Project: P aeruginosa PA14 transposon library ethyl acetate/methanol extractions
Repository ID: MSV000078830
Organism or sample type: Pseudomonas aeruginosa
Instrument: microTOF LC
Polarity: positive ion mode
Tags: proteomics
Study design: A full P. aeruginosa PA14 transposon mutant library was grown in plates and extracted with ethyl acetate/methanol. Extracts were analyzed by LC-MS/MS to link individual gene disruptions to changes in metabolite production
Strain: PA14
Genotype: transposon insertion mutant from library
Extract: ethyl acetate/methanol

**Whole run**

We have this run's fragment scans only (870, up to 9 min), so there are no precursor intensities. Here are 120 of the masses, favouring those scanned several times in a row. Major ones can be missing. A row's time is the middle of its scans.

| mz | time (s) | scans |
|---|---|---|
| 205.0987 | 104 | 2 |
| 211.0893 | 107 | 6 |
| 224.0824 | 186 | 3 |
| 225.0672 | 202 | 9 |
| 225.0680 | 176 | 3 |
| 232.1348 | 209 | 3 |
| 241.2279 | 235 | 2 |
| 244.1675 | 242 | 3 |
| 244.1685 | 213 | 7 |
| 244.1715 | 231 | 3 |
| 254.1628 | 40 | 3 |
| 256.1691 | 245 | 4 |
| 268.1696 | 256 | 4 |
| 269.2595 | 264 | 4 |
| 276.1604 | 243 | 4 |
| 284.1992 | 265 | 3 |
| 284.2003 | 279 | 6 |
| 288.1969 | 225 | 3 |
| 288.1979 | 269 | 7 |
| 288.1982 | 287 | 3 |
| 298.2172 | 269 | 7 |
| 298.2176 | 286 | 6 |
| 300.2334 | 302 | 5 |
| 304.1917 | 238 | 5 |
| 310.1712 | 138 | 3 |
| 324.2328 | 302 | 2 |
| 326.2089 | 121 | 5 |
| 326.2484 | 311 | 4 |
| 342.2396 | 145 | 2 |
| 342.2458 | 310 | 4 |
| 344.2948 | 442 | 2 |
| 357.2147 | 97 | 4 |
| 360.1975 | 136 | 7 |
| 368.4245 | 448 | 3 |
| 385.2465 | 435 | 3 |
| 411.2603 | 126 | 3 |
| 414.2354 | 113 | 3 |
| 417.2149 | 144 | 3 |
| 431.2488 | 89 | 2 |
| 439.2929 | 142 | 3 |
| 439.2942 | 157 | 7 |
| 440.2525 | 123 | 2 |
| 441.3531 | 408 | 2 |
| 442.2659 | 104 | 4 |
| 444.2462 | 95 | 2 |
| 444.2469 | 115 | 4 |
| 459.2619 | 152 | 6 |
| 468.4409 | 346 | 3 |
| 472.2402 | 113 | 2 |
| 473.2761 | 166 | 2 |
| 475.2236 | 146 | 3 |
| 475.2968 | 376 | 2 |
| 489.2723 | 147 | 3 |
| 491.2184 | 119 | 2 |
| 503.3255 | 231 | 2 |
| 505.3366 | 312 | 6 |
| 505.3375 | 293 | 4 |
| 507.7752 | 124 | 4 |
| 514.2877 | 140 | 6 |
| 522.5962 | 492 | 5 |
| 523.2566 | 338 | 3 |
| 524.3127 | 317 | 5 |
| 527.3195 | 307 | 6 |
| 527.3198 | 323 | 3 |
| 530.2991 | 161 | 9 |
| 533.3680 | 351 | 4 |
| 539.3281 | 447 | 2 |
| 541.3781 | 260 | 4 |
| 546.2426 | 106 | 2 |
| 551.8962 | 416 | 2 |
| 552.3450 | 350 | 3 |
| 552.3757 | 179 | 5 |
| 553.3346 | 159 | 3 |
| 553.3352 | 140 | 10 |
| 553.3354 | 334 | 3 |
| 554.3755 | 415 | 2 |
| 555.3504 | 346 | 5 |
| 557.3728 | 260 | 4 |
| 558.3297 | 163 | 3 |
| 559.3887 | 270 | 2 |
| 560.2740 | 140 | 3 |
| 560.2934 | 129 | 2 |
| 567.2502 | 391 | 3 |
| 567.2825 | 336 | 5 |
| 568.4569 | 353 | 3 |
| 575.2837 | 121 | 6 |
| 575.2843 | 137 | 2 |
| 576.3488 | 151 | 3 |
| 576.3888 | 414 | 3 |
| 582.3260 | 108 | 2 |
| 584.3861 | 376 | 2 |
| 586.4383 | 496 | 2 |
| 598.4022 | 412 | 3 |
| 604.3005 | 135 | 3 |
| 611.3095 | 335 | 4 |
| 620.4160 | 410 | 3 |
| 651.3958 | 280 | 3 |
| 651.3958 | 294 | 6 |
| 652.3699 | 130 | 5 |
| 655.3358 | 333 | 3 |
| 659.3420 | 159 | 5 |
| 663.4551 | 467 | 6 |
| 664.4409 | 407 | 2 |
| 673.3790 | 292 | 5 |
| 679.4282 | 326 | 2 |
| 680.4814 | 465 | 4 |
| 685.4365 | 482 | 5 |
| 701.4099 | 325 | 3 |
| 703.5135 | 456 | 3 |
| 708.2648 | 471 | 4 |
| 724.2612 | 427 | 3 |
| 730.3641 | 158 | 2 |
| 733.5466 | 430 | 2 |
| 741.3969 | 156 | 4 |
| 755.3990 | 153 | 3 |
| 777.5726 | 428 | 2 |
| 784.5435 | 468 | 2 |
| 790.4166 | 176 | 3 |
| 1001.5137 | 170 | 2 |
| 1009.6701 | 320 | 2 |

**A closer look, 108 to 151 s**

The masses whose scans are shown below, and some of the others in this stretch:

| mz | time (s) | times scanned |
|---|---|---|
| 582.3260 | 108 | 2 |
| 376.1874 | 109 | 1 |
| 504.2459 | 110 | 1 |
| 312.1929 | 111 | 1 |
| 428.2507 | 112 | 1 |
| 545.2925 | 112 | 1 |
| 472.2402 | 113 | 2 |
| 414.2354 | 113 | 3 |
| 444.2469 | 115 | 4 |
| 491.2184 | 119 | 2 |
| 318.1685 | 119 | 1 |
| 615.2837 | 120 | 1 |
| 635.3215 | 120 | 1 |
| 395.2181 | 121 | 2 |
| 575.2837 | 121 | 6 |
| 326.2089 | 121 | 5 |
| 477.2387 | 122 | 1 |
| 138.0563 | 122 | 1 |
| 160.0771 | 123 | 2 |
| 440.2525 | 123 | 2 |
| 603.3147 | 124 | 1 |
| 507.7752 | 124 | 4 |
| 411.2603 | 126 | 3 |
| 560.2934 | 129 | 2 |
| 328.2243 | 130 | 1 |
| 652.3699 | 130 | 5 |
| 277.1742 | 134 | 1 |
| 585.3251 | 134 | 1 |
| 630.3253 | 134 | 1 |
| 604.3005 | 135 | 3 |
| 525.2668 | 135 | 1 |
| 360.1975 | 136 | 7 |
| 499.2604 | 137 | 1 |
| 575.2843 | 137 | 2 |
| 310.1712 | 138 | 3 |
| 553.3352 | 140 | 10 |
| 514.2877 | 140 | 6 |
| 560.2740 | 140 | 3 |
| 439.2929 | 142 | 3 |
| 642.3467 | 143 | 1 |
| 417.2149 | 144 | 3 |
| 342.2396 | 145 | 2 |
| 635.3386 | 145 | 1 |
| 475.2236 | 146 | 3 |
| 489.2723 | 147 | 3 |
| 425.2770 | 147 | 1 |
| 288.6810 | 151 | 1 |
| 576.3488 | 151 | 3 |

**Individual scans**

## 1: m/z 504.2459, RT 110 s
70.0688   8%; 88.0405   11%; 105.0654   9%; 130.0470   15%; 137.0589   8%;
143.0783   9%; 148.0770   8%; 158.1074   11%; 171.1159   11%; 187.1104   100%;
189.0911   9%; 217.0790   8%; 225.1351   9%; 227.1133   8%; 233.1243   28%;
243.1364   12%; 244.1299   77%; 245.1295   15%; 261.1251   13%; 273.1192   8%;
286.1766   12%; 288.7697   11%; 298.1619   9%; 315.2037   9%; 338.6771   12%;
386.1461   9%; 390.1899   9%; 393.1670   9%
Ion C24H34N5O7+, likely [M+H]+ of C24H33N5O7; structure open. Confidence 0.84. Class: Polypeptides. A better scan would help confirm this.
Possible structures for C24H33N5O7 [M+H]+ (probability): 0.19 NC(=O)CCC(NC(=O)C1CCCN1C(=O)C(Cc1ccc(O)cc1)NC(=O)C1CCCN1)C(=O)O (in silico); 0.81 something else
Assigned peaks: 393.1670 C19H25N2O7+; 286.1766 C13H24N3O4+; 273.1192 C10H17N4O5+; 244.1299 C10H18N3O4+; 233.1243 C8H17N4O4+; 189.0911 C12H13O2+; 171.1159 C13H15+; 148.0770 C9H10NO+; 137.0589 C8H9O2+; 105.0654 C3H9N2O2+; 88.0405 C3H6NO2+

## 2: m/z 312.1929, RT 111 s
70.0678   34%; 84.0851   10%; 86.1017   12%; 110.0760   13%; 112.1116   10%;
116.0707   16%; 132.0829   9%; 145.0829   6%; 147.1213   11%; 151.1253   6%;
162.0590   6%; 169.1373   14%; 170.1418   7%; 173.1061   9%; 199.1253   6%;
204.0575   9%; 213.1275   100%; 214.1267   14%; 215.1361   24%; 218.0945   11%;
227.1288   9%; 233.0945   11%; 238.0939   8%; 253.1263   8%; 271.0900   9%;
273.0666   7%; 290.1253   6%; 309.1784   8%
[M+H]+ of C15H25N3O4; a weak lead is Val-pro-pro, CC(C)C(N)C(=O)N1CCCC1C(=O)N1CCCC1C(=O)O or something close to it. Confidence 0.53.
Assigned peaks: 227.1288 C12H19O4+ loss of C3H7N3; 199.1253 C13H15N2+; 116.0707 C5H10NO2+; 112.1116 C7H14N+

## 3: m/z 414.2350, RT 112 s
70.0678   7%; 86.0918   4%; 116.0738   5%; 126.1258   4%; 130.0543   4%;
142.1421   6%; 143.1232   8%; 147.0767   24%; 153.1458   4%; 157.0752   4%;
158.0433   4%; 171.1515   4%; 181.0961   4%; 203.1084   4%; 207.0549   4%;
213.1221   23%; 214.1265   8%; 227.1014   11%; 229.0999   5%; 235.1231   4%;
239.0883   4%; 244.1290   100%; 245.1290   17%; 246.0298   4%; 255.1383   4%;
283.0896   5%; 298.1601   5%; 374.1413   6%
Ion C18H32N5O6+, likely [M+H]+ of C18H31N5O6; structure open. Confidence 0.85. Class: Polypeptides. A better scan would help confirm this.
Assigned peaks: 283.0896 C12H15N2O6+; 244.1290 C10H18N3O4+; 227.1014 C10H15N2O4+; 213.1221 C10H17N2O3+; 207.0549 C13H7N2O+; 203.1084 C13H15O2+; 157.0752 C10H9N2+; 147.0767 C5H11N2O3+; 126.1258 C8H16N+

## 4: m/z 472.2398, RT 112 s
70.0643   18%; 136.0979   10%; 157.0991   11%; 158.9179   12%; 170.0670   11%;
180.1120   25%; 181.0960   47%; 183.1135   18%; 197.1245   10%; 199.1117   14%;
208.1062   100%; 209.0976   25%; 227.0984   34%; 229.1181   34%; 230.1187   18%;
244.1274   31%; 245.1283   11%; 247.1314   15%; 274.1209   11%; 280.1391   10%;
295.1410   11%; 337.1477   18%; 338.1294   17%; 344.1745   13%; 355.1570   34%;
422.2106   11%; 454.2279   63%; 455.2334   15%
Best ion formula, uncertain: C20H34N5O8+. A better scan would help confirm this. Confidence 0.85.
Assigned peaks: 454.2279 C20H32N5O7+ loss of H2O; 355.1570 C15H23N4O6+; 338.1294 C10H20N5O8+; 230.1187 C14H16NO2+; 229.1181 C10H17N2O4+; 227.0984 C5H15N4O6+; 209.0976 C15H13O+; 199.1117 C14H15O+; 197.1245 C5H17N4O4+; 183.1135 C9H15N2O2+; 181.0960 C9H13N2O2+; 180.1120 C9H14N3O+; 136.0979 C5H14NO3+; 70.0643 C4H8N+

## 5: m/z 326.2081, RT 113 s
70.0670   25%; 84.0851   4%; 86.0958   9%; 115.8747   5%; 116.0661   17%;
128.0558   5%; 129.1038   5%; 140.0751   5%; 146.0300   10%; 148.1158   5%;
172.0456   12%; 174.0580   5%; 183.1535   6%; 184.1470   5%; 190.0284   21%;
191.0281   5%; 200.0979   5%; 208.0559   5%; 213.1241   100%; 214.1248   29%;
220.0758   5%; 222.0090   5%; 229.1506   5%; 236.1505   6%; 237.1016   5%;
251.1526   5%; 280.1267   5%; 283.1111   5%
Ion C16H28N3O4+, likely [M+H]+ of C16H27N3O4; structure open. Confidence 0.80.
Possible structures for C16H27N3O4 [M+H]+ (probability): 0.35 Ile-Pro-Pro, CCC(C)C(N)C(=O)N1CCCC1C(=O)N1CCCC1C(=O)O; 0.34 Leu-Pro-Pro, CC(C)CC(N)C(=O)N1CCCC1C(=O)N1CCCC1C(=O)O; 0.31 something else
Assigned peaks: 213.1241 C10H17N2O3+; 129.1038 C6H13N2O+; 86.0958 C5H12N+; 70.0670 C4H8N+

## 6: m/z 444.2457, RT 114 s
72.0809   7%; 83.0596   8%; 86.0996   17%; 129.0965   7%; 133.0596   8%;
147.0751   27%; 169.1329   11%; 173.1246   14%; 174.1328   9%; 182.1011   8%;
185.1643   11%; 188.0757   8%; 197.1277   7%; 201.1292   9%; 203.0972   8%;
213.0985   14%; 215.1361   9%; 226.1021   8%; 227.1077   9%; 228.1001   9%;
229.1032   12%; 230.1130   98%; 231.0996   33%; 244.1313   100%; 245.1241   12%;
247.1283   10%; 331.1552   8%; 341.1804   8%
Ion C19H34N5O7+, likely [M+H]+ of C19H33N5O7; structure open. A better scan would help confirm this. Confidence 0.78.
Possible structures for C19H33N5O7 [M+H]+ (probability): 0.10 CC(C)C(NC(=O)C1CCCN1C(=O)C(NC(=O)C(N)CCC(N)=O)C(C)O)C(=O)O (in silico); 0.90 something else
Assigned peaks: 341.1804 C15H25N4O5+; 247.1283 C10H19N2O5+; 245.1241 C9H17N4O4+; 230.1130 C9H16N3O4+; 227.1077 C15H15O2+; 226.1021 C6H16N3O6+; 201.1292 C14H17O+; 197.1277 C10H17N2O2+; 188.0757 C5H10N5O3+; 185.1643 C10H21N2O+; 182.1011 C6H16NO5+; 169.1329 C9H17N2O+; 133.0596 C4H9N2O3+; 83.0596 C4H7N2+; 72.0809 C4H10N+

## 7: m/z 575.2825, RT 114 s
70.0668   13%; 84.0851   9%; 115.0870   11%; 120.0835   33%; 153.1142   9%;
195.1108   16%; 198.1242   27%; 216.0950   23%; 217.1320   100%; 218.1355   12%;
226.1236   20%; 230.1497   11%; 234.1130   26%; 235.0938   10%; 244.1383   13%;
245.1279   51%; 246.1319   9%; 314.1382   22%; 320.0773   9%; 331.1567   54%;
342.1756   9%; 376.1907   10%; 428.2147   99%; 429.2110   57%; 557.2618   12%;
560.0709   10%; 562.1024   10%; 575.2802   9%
Likely NC(=O)CCC(NC(=O)C1CCCN1C(=O)C1CCCN1C(=O)C(N)Cc1ccccc1)C(=O)NC(CO)C(=O)O or a close isomer (C27H38N6O8, [M+H]+). Confidence 0.74. Class: Polypeptides.
Assigned peaks: 575.2802 C27H39N6O8+ precursor; 342.1756 C14H24N5O5+; 320.0773 C15H14NO7+; 245.1279 C14H17N2O2+; 244.1383 C9H18N5O3+; 234.1130 C13H16NO3+; 230.1497 C10H20N3O3+; 226.1236 C15H16NO+; 198.1242 C9H16N3O2+; 153.1142 C7H13N4+; 115.0870 C5H11N2O+; 70.0668 C4H8N+

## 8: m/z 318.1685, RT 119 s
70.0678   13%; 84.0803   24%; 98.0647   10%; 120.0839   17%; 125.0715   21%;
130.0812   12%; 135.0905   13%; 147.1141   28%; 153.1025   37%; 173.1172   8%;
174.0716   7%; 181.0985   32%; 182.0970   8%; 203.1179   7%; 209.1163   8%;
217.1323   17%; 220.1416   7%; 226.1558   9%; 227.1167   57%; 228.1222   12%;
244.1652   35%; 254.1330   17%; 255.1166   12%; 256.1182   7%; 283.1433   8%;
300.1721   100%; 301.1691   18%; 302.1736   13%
Best ion formula, uncertain: C18H24NO4+. A better scan would help confirm this. Some main peaks are unassigned, so the spectrum may be mixed.

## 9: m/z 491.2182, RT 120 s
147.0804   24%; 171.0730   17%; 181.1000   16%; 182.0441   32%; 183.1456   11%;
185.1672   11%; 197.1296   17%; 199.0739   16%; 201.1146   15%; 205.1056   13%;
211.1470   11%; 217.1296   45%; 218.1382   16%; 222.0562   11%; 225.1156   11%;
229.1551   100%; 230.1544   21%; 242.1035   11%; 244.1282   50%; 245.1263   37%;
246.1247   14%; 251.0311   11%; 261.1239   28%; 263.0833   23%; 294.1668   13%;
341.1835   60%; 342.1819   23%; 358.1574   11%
Ion C20H35N4O8S+, likely [M+H]+ of C20H34N4O8S; structure open. Confidence 0.91. Class: Polypeptides. A better scan would help confirm this.
Assigned peaks: 244.1282 C10H18N3O4+; 230.1544 C15H20NO+; 229.1551 C11H21N2O3+; 218.1382 C10H20NO4+; 217.1296 C8H17N4O3+; 211.1470 C16H19+; 197.1296 C10H17N2O2+; 182.0441 C8H8NO4+; 147.0804 C10H11O+

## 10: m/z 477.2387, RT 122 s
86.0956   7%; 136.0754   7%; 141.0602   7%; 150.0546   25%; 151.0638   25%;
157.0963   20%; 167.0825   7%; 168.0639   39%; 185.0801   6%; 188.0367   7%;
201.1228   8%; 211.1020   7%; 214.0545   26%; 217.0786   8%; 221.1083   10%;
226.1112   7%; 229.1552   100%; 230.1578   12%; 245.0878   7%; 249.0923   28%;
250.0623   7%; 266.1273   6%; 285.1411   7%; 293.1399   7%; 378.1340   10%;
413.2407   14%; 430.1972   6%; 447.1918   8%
Ion C20H37N4O7S+, likely [M+H]+ of C20H36N4O7S; structure open. A better scan would help confirm this. Confidence 0.85.
Possible structures for C20H36N4O7S [M+H]+ (probability): 0.07 CCC(C)C(NC(=O)C1CCCN1C(=O)C(CCS(C)=O)NC(=O)C(N)C(C)O)C(=O)O (in silico); 0.03 CC(C)CC(NC(=O)C1CCCN1C(=O)C(CCS(C)=O)NC(=O)C(N)C(C)O)C(=O)O (in silico); 0.90 something else
Assigned peaks: 447.1918 C18H31N4O7S+ loss of C2H6; 430.1972 C19H32N3O6S+ loss of CH5NO; 378.1340 C14H24N3O7S+ loss of C6H13N; 229.1552 C11H21N2O3+; 226.1112 C8H20NO4S+; 214.0545 C9H12NO3S+; 201.1228 C9H17N2O3+; 188.0367 C7H10NO3S+; 167.0825 C8H11N2O2+; 157.0963 C7H13N2O2+; 150.0546 C8H8NO2+; 136.0754 C8H10NO+; 86.0956 C5H12N+

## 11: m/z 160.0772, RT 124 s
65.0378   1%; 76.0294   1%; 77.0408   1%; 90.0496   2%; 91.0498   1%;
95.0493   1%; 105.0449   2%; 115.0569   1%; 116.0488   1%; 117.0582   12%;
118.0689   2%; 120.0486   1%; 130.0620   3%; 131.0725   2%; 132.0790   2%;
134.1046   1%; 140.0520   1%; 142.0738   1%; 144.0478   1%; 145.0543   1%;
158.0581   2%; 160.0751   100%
[M+H]+ of C10H9NO; a weak lead is Hydroxymethylquinoline, Cc1cc(O)c2ccccc2n1 or something close to it. Confidence 0.59. Class: Quinolines and derivatives. A better scan would help confirm this.
Possible structures (probability): 0.41 Hydroxymethylquinoline, Cc1cc(O)c2ccccc2n1 as [M+H]+; 0.05 Echinopsine, C[n+]1ccc(O)c2ccccc21 as [M+H]+; 0.04 1-methyl-2-quinolinone, C[n+]1c(O)ccc2ccccc21 as [M+H]+; 0.50 something else
Assigned peaks: 160.0751 C10H10NO+ precursor; 132.0790 C9H10N+ loss of CO; 116.0488 C8H6N+ loss of C2H4O; 95.0493 C6H7O+ loss of C4H3N; 65.0378 C5H5+ loss of C5H5NO

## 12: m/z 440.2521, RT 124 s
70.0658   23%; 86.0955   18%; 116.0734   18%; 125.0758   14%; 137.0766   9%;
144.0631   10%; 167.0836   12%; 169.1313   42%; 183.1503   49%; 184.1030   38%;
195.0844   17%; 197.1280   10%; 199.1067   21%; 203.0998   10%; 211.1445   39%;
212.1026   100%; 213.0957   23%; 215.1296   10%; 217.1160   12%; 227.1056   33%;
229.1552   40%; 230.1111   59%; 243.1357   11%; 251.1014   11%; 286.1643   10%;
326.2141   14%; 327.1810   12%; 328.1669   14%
Ion C20H34N5O6+, likely [M+H]+ of C20H33N5O6; structure open. A better scan would help confirm this. Confidence 0.90.
Possible structures for C20H33N5O6 [M+H]+ (probability): 0.06 CCC(C)C(N)C(=O)N1CCCC1C(=O)NC(CC(N)=O)C(=O)N1CCCC1C(=O)O (in silico); 0.05 CC(C)CC(N)C(=O)N1CCCC1C(=O)NC(CC(N)=O)C(=O)N1CCCC1C(=O)O (in silico); 0.89 something else
Assigned peaks: 328.1669 C18H22N3O3+; 286.1643 C14H24NO5+; 229.1552 C11H21N2O3+; 227.1056 C15H15O2+; 212.1026 C9H14N3O3+; 211.1445 C11H19N2O2+; 199.1067 C9H15N2O3+; 197.1280 C10H17N2O2+; 183.1503 C10H19N2O+; 167.0836 C13H11+; 86.0955 C5H12N+; 70.0658 C4H8N+

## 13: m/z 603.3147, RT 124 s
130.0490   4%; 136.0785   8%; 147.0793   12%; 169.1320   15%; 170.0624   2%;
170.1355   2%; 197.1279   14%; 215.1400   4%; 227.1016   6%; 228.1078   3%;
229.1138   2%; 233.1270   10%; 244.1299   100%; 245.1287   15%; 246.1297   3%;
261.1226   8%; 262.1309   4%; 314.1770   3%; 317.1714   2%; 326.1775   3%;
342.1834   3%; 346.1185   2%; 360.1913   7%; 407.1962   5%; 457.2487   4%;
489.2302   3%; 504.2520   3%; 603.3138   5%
Best ion formula, uncertain: C29H43N6O8+. A better scan would help confirm this. Confidence 0.62.
Possible structures for C29H42N6O8 [M+H]+ (probability): 0.21 CC(C)C(N)C(=O)N1CCCC1C(=O)NC(Cc1ccc(O)cc1)C(=O)N1CCCC1C(=O)NC(CCC(N)=O)C(=O)O; 0.79 something else
Assigned peaks: 603.3138 C29H43N6O8+ precursor; 261.1226 C14H17N2O3+; 245.1287 C14H17N2O2+; 244.1299 C10H18N3O4+; 197.1279 C10H17N2O2+; 147.0793 C10H11O+

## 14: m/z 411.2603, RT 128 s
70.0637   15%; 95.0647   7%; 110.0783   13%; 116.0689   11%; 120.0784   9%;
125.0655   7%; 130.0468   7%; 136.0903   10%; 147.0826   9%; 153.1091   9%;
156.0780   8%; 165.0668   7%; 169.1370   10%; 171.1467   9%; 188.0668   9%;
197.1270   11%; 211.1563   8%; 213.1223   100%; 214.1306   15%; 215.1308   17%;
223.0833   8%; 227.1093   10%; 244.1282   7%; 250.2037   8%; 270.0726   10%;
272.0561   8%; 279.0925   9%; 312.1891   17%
[M+H]+ of C20H34N4O5; a weak lead is CC(C)C(N)C(=O)NC(C(=O)N1CCCC1C(=O)N1CCCC1C(=O)O)C(C)C or something close to it. Confidence 0.63.
Assigned peaks: 312.1891 C15H26N3O4+ loss of C5H9NO; 244.1282 C10H18N3O4+; 223.0833 C9H11N4O3+; 213.1223 C10H17N2O3+; 211.1563 C10H19N4O+; 197.1270 C10H17N2O2+; 188.0668 C6H10N3O4+; 165.0668 C8H9N2O2+; 70.0637 C4H8N+

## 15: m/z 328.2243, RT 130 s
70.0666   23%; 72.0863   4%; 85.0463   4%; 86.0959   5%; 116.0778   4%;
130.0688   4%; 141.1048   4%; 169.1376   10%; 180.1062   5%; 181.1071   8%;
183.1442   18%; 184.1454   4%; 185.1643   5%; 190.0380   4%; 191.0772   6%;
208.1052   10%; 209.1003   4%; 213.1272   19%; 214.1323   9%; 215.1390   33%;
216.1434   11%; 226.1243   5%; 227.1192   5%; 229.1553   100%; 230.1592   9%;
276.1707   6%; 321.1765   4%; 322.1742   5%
[M+H]+ of C16H29N3O4; a weak lead is Ile-Pro-Val, CCC(C)C(N)C(=O)N1CCCC1C(=O)NC(C(=O)O)C(C)C or something close to it. Confidence 0.52. Class: Carboxylic acids and derivatives.
Assigned peaks: 276.1707 C15H22N3O2+; 229.1553 C11H21N2O3+ loss of C5H9NO; 215.1390 C10H19N2O3+; 213.1272 C15H17O+; 185.1643 C10H21N2O+; 86.0959 C5H12N+; 70.0666 C4H8N+

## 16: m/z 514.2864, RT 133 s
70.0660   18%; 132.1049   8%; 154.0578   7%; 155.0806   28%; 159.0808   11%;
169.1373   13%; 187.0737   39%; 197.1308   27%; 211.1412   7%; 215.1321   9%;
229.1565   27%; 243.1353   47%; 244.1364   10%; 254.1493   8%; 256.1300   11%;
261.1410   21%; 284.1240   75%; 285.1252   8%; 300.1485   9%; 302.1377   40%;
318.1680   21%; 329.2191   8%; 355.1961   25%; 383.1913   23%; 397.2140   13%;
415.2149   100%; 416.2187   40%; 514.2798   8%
Ion C23H40N5O8+, likely [M+H]+ of C23H39N5O8; structure open. A better scan would help confirm this. Confidence 0.90.
Assigned peaks: 415.2149 C18H31N4O7+ loss of C5H9NO; 383.1913 C17H27N4O6+; 355.1961 C16H27N4O5+; 302.1377 C12H20N3O6+; 300.1485 C8H22N5O7+; 284.1240 C12H18N3O5+; 261.1410 C18H17N2+; 256.1300 C11H18N3O4+; 254.1493 C12H20N3O3+; 211.1412 C6H19N4O4+; 197.1308 C15H17+; 159.0808 C11H11O+; 155.0806 C7H11N2O2+; 70.0660 C4H8N+

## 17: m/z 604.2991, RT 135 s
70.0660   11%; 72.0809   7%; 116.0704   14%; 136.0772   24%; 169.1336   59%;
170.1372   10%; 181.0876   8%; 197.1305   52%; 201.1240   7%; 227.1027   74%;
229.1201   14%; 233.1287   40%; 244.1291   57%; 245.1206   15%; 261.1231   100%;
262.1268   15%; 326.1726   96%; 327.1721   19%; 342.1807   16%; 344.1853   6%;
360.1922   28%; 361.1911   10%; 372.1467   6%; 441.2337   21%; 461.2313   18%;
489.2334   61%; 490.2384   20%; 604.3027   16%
Ion C29H42N5O9+, likely [M+H]+ of C29H41N5O9; structure open. A better scan would help confirm this. Confidence 0.90.
Possible structures for C29H41N5O9 [M+H]+ (probability): 0.37 beta-casochemotide-1, CC(C)C(NC(=O)C1CCCN1C(=O)C(N)Cc1ccc(O)cc1)C(=O)NC(CCC(=O)O)C(=O)N1CCCC1C(=O)O; 0.63 something else
Assigned peaks: 604.3027 C29H42N5O9+ precursor; 489.2334 C24H33N4O7+; 461.2313 C24H33N2O7+; 372.1467 C20H22NO6+; 261.1231 C14H17N2O3+; 244.1291 C10H18N3O4+; 233.1287 C13H17N2O2+; 227.1027 C10H15N2O4+; 201.1240 C9H17N2O3+; 181.0876 C10H13O3+; 169.1336 C9H17N2O+; 136.0772 C8H10NO+; 116.0704 C5H10NO2+; 72.0809 C4H10N+; 70.0660 C4H8N+

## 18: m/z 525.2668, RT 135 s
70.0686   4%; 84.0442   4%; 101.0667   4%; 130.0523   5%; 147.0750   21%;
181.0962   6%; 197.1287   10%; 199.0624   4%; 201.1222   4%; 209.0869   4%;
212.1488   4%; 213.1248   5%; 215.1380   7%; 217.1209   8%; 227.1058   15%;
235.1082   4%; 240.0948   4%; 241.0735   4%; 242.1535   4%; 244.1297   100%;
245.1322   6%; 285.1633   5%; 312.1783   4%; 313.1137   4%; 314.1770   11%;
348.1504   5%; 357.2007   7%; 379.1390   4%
Ion C23H37N6O8+, likely [M+H]+ of C23H36N6O8; structure open. Confidence 0.83. Class: Polypeptides. A better scan would help confirm this.
Assigned peaks: 348.1504 C12H22N5O7+; 314.1770 C19H24NO3+; 244.1297 C10H18N3O4+; 242.1535 C16H20NO+; 215.1380 C10H19N2O3+; 212.1488 C9H18N5O+; 197.1287 C10H17N2O2+; 181.0962 C9H13N2O2+

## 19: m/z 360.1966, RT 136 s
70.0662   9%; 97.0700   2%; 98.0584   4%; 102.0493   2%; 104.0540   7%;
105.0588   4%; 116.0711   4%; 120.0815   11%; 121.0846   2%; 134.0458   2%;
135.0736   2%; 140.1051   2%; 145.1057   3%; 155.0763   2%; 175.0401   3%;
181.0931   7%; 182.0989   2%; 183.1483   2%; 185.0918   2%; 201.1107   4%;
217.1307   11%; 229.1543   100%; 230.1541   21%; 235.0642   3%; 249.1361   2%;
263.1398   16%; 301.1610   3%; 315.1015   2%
Ion C16H30N3O4S+, likely [M+H]+ of C16H29N3O4S; structure open. Confidence 0.88.
Possible structures for C16H29N3O4S [M+H]+ (probability): 0.26 Met-Pro-Ile, CCC(C)C(NC(=O)C1CCCN1C(=O)C(N)CCSC)C(=O)O; 0.21 Met-Pro-Leu, CSCCC(N)C(=O)N1CCCC1C(=O)NC(CC(C)C)C(=O)O; 0.53 something else
Assigned peaks: 230.1541 C15H20NO+; 229.1543 C11H21N2O3+; 120.0815 C8H10N+; 116.0711 C5H10NO2+; 104.0540 C4H10NS+; 98.0584 C5H8NO+; 70.0662 C4H8N+

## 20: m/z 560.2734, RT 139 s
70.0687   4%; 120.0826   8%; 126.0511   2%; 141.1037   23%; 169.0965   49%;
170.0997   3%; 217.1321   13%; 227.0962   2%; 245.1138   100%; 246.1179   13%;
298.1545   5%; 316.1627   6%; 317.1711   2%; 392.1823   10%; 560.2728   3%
Likely CC(N)C(=O)N1CCCC1C(=O)NC(Cc1ccccc1)C(=O)N1CCCC1C(=O)NC(CCC(=O)O)C(=O)O or a close isomer (C27H37N5O8, [M+H]+). Confidence 0.77. Class: Polypeptides.
Assigned peaks: 560.2728 C27H38N5O8+ precursor; 298.1545 C17H20N3O2+; 245.1138 C10H17N2O5+; 169.0965 C8H13N2O2+; 141.1037 C7H13N2O+; 120.0826 C8H10N+

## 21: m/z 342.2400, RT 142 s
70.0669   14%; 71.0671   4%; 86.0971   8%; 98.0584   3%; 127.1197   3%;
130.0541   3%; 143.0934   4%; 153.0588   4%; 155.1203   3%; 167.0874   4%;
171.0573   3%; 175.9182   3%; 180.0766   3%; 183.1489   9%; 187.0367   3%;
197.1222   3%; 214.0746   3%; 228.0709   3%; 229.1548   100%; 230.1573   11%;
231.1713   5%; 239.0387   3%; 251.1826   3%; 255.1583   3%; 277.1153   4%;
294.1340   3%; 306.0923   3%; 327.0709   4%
[M+H]+ of C17H31N3O4; a weak lead is diprotin A, CCC(C)C(N)C(=O)N1CCCC1C(=O)NC(C(=O)O)C(C)CC or something close to it. Confidence 0.58. Class: Carboxylic acids and derivatives.
Possible structures for C17H31N3O4 [M+H]+ (probability): 0.34 diprotin A, CCC(C)C(N)C(=O)N1CCCC1C(=O)NC(C(=O)O)C(C)CC; 0.05 Ile-Pro-Leu, CCC(C)C(N)C(=O)N1CCCC1C(=O)NC(CC(C)C)C(=O)O; 0.04 Leu-Pro-Ile, CCC(C)C(NC(=O)C1CCCN1C(=O)C(N)CC(C)C)C(=O)O; 0.57 something else
Assigned peaks: 231.1713 C11H23N2O3+; 229.1548 C11H21N2O3+; 183.1489 C10H19N2O+; 167.0874 C13H11+; 86.0971 C5H12N+; 70.0669 C4H8N+

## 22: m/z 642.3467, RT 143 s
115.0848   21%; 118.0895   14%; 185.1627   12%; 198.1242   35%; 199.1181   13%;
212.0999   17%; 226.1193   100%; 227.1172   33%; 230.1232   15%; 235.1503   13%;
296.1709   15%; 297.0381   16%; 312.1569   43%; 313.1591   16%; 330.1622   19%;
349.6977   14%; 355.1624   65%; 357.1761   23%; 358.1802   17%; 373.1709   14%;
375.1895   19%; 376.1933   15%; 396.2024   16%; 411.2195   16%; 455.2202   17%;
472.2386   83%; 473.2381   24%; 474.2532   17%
Ion C28H48N7O10+, likely [M+H]+ of C28H47N7O10; structure open. Confidence 0.85. Class: Polypeptides. A better scan would help confirm this.
Assigned peaks: 227.1172 C14H15N2O+; 226.1193 C10H16N3O3+; 199.1181 C8H15N4O2+; 198.1242 C9H16N3O2+

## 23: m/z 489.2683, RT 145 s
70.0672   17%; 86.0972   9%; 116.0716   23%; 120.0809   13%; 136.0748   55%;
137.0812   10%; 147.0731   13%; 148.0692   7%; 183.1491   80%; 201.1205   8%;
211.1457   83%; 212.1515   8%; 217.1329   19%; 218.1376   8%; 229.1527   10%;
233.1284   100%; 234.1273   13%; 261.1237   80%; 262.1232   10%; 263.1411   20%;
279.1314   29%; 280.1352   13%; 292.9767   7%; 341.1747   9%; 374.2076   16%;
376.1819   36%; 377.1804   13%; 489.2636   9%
[M+H]+ of C25H36N4O6; a weak lead is CC(C)CC(N)C(=O)N1CCCC1C(=O)NC(Cc1ccc(O)cc1)C(=O)N1CCCC1C(=O)O or something close to it. Confidence 0.52. Class: Polypeptides.
Possible structures for C25H36N4O6 [M+H]+ (probability): 0.34 CC(C)CC(N)C(=O)N1CCCC1C(=O)NC(Cc1ccc(O)cc1)C(=O)N1CCCC1C(=O)O; 0.06 CCC(C)C(N)C(=O)N1CCCC1C(=O)NC(Cc1ccc(O)cc1)C(=O)N1CCCC1C(=O)O (in silico); 0.60 something else
Assigned peaks: 377.1804 C18H25N4O5+; 374.2076 C20H28N3O4+; 262.1232 C18H16NO+; 261.1237 C14H17N2O3+; 234.1273 C17H16N+; 233.1284 C13H17N2O2+; 229.1527 C11H21N2O3+; 217.1329 C13H17N2O+; 183.1491 C10H19N2O+; 136.0748 C8H10NO+; 120.0809 C8H10N+; 116.0716 C5H10NO2+; 86.0972 C5H12N+

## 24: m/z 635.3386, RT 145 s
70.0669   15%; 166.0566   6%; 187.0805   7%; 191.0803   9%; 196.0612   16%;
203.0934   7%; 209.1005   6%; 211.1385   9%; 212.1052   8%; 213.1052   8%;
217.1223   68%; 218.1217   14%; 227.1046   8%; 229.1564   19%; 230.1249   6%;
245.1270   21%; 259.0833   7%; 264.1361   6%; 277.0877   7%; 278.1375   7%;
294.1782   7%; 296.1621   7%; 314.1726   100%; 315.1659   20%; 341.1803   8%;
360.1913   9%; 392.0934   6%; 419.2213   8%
Best ion formula, uncertain: C30H47N6O9+. A better scan would help confirm this. Confidence 0.72.
Assigned peaks: 392.0934 C18H18NO9+; 230.1249 C8H16N5O3+; 217.1223 C14H17O2+; 211.1385 C6H19N4O4+; 191.0803 C10H11N2O2+; 70.0669 C4H8N+

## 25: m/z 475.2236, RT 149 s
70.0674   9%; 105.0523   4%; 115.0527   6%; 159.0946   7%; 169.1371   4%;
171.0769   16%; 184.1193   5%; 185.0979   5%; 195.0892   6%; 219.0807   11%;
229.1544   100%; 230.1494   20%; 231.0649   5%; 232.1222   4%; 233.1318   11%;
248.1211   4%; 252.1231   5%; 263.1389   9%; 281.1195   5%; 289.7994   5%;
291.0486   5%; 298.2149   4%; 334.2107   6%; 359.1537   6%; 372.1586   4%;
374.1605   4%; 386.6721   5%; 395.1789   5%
Ion C20H35N4O7S+, likely [M+H]+ of C20H34N4O7S; structure open. A better scan would help confirm this. Confidence 0.87.
Assigned peaks: 374.1605 C17H28NO6S+; 372.1586 C16H26N3O5S+; 334.2107 C18H28N3O3+; 263.1389 C14H19N2O3+; 252.1231 C13H18NO4+; 230.1494 C10H20N3O3+; 229.1544 C11H21N2O3+; 171.0769 C7H11N2O3+; 159.0946 C7H15N2S+; 115.0527 C9H7+

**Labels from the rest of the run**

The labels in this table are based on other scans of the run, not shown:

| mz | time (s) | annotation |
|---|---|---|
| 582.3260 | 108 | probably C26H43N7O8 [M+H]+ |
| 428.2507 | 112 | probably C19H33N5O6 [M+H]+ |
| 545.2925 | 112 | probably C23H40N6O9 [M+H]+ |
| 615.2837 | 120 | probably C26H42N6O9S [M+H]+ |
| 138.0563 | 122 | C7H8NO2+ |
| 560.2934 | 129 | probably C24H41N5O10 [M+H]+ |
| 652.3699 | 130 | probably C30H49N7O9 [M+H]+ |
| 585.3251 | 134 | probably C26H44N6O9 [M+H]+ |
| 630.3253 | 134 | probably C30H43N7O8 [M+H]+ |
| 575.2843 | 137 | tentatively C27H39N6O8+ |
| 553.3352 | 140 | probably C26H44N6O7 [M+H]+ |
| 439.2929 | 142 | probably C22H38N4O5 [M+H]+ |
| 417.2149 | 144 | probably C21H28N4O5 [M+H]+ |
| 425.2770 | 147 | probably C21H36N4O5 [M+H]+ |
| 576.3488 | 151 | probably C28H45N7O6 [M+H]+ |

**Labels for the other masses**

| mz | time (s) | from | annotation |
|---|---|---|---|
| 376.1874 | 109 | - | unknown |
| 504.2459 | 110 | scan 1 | probably C24H33N5O7 [M+H]+ |
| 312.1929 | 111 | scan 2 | tentatively Val-pro-pro or an isomer, C15H25N3O4 [M+H]+ |
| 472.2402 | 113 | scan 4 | tentatively C20H34N5O8+ |
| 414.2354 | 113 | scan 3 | probably C18H31N5O6 [M+H]+ |
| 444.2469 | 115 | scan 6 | probably C19H33N5O7 [M+H]+ |
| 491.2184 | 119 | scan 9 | probably C20H34N4O8S [M+H]+ |
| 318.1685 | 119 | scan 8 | tentatively C18H24NO4+ (the spectrum may be mixed) |
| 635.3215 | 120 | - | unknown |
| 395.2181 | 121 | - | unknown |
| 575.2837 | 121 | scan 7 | likely NC(=O)CCC(NC(=O)C1CCCN1C(=O)C1CCCN1C(=O)C(N)Cc1ccccc1)C(=O)NC(CO)C(=O)O or an isomer, C27H38N6O8 [M+H]+ |
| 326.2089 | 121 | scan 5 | probably C16H27N3O4 [M+H]+ |
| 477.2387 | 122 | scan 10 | probably C20H36N4O7S [M+H]+ |
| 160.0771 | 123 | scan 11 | tentatively Hydroxymethylquinoline or an isomer, C10H9NO [M+H]+ |
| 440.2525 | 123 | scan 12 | probably C20H33N5O6 [M+H]+ |
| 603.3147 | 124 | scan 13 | tentatively C29H43N6O8+ |
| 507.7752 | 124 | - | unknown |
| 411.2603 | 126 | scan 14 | tentatively CC(C)C(N)C(=O)NC(C(=O)N1CCCC1C(=O)N1CCCC1C(=O)O)C(C)C or an isomer, C20H34N4O5 [M+H]+ |
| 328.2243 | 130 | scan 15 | tentatively Ile-Pro-Val or an isomer, C16H29N3O4 [M+H]+ |
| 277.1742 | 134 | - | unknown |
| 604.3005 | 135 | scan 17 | probably C29H41N5O9 [M+H]+ |
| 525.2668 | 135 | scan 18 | probably C23H36N6O8 [M+H]+ |
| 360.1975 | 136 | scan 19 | probably C16H29N3O4S [M+H]+ |
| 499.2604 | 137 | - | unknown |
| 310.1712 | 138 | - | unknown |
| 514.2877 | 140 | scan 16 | probably C23H39N5O8 [M+H]+ |
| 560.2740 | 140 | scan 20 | likely CC(N)C(=O)N1CCCC1C(=O)NC(Cc1ccccc1)C(=O)N1CCCC1C(=O)NC(CCC(=O)O)C(=O)O or an isomer, C27H37N5O8 [M+H]+ |
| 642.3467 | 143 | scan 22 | probably C28H47N7O10 [M+H]+ |
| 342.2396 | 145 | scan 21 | tentatively diprotin A or an isomer, C17H31N3O4 [M+H]+ |
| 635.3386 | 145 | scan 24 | tentatively C30H47N6O9+ |
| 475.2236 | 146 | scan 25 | probably C20H34N4O7S [M+H]+ |
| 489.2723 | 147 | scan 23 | tentatively CC(C)CC(N)C(=O)N1CCCC1C(=O)NC(Cc1ccc(O)cc1)C(=O)N1CCCC1C(=O)O or an isomer, C25H36N4O6 [M+H]+ |
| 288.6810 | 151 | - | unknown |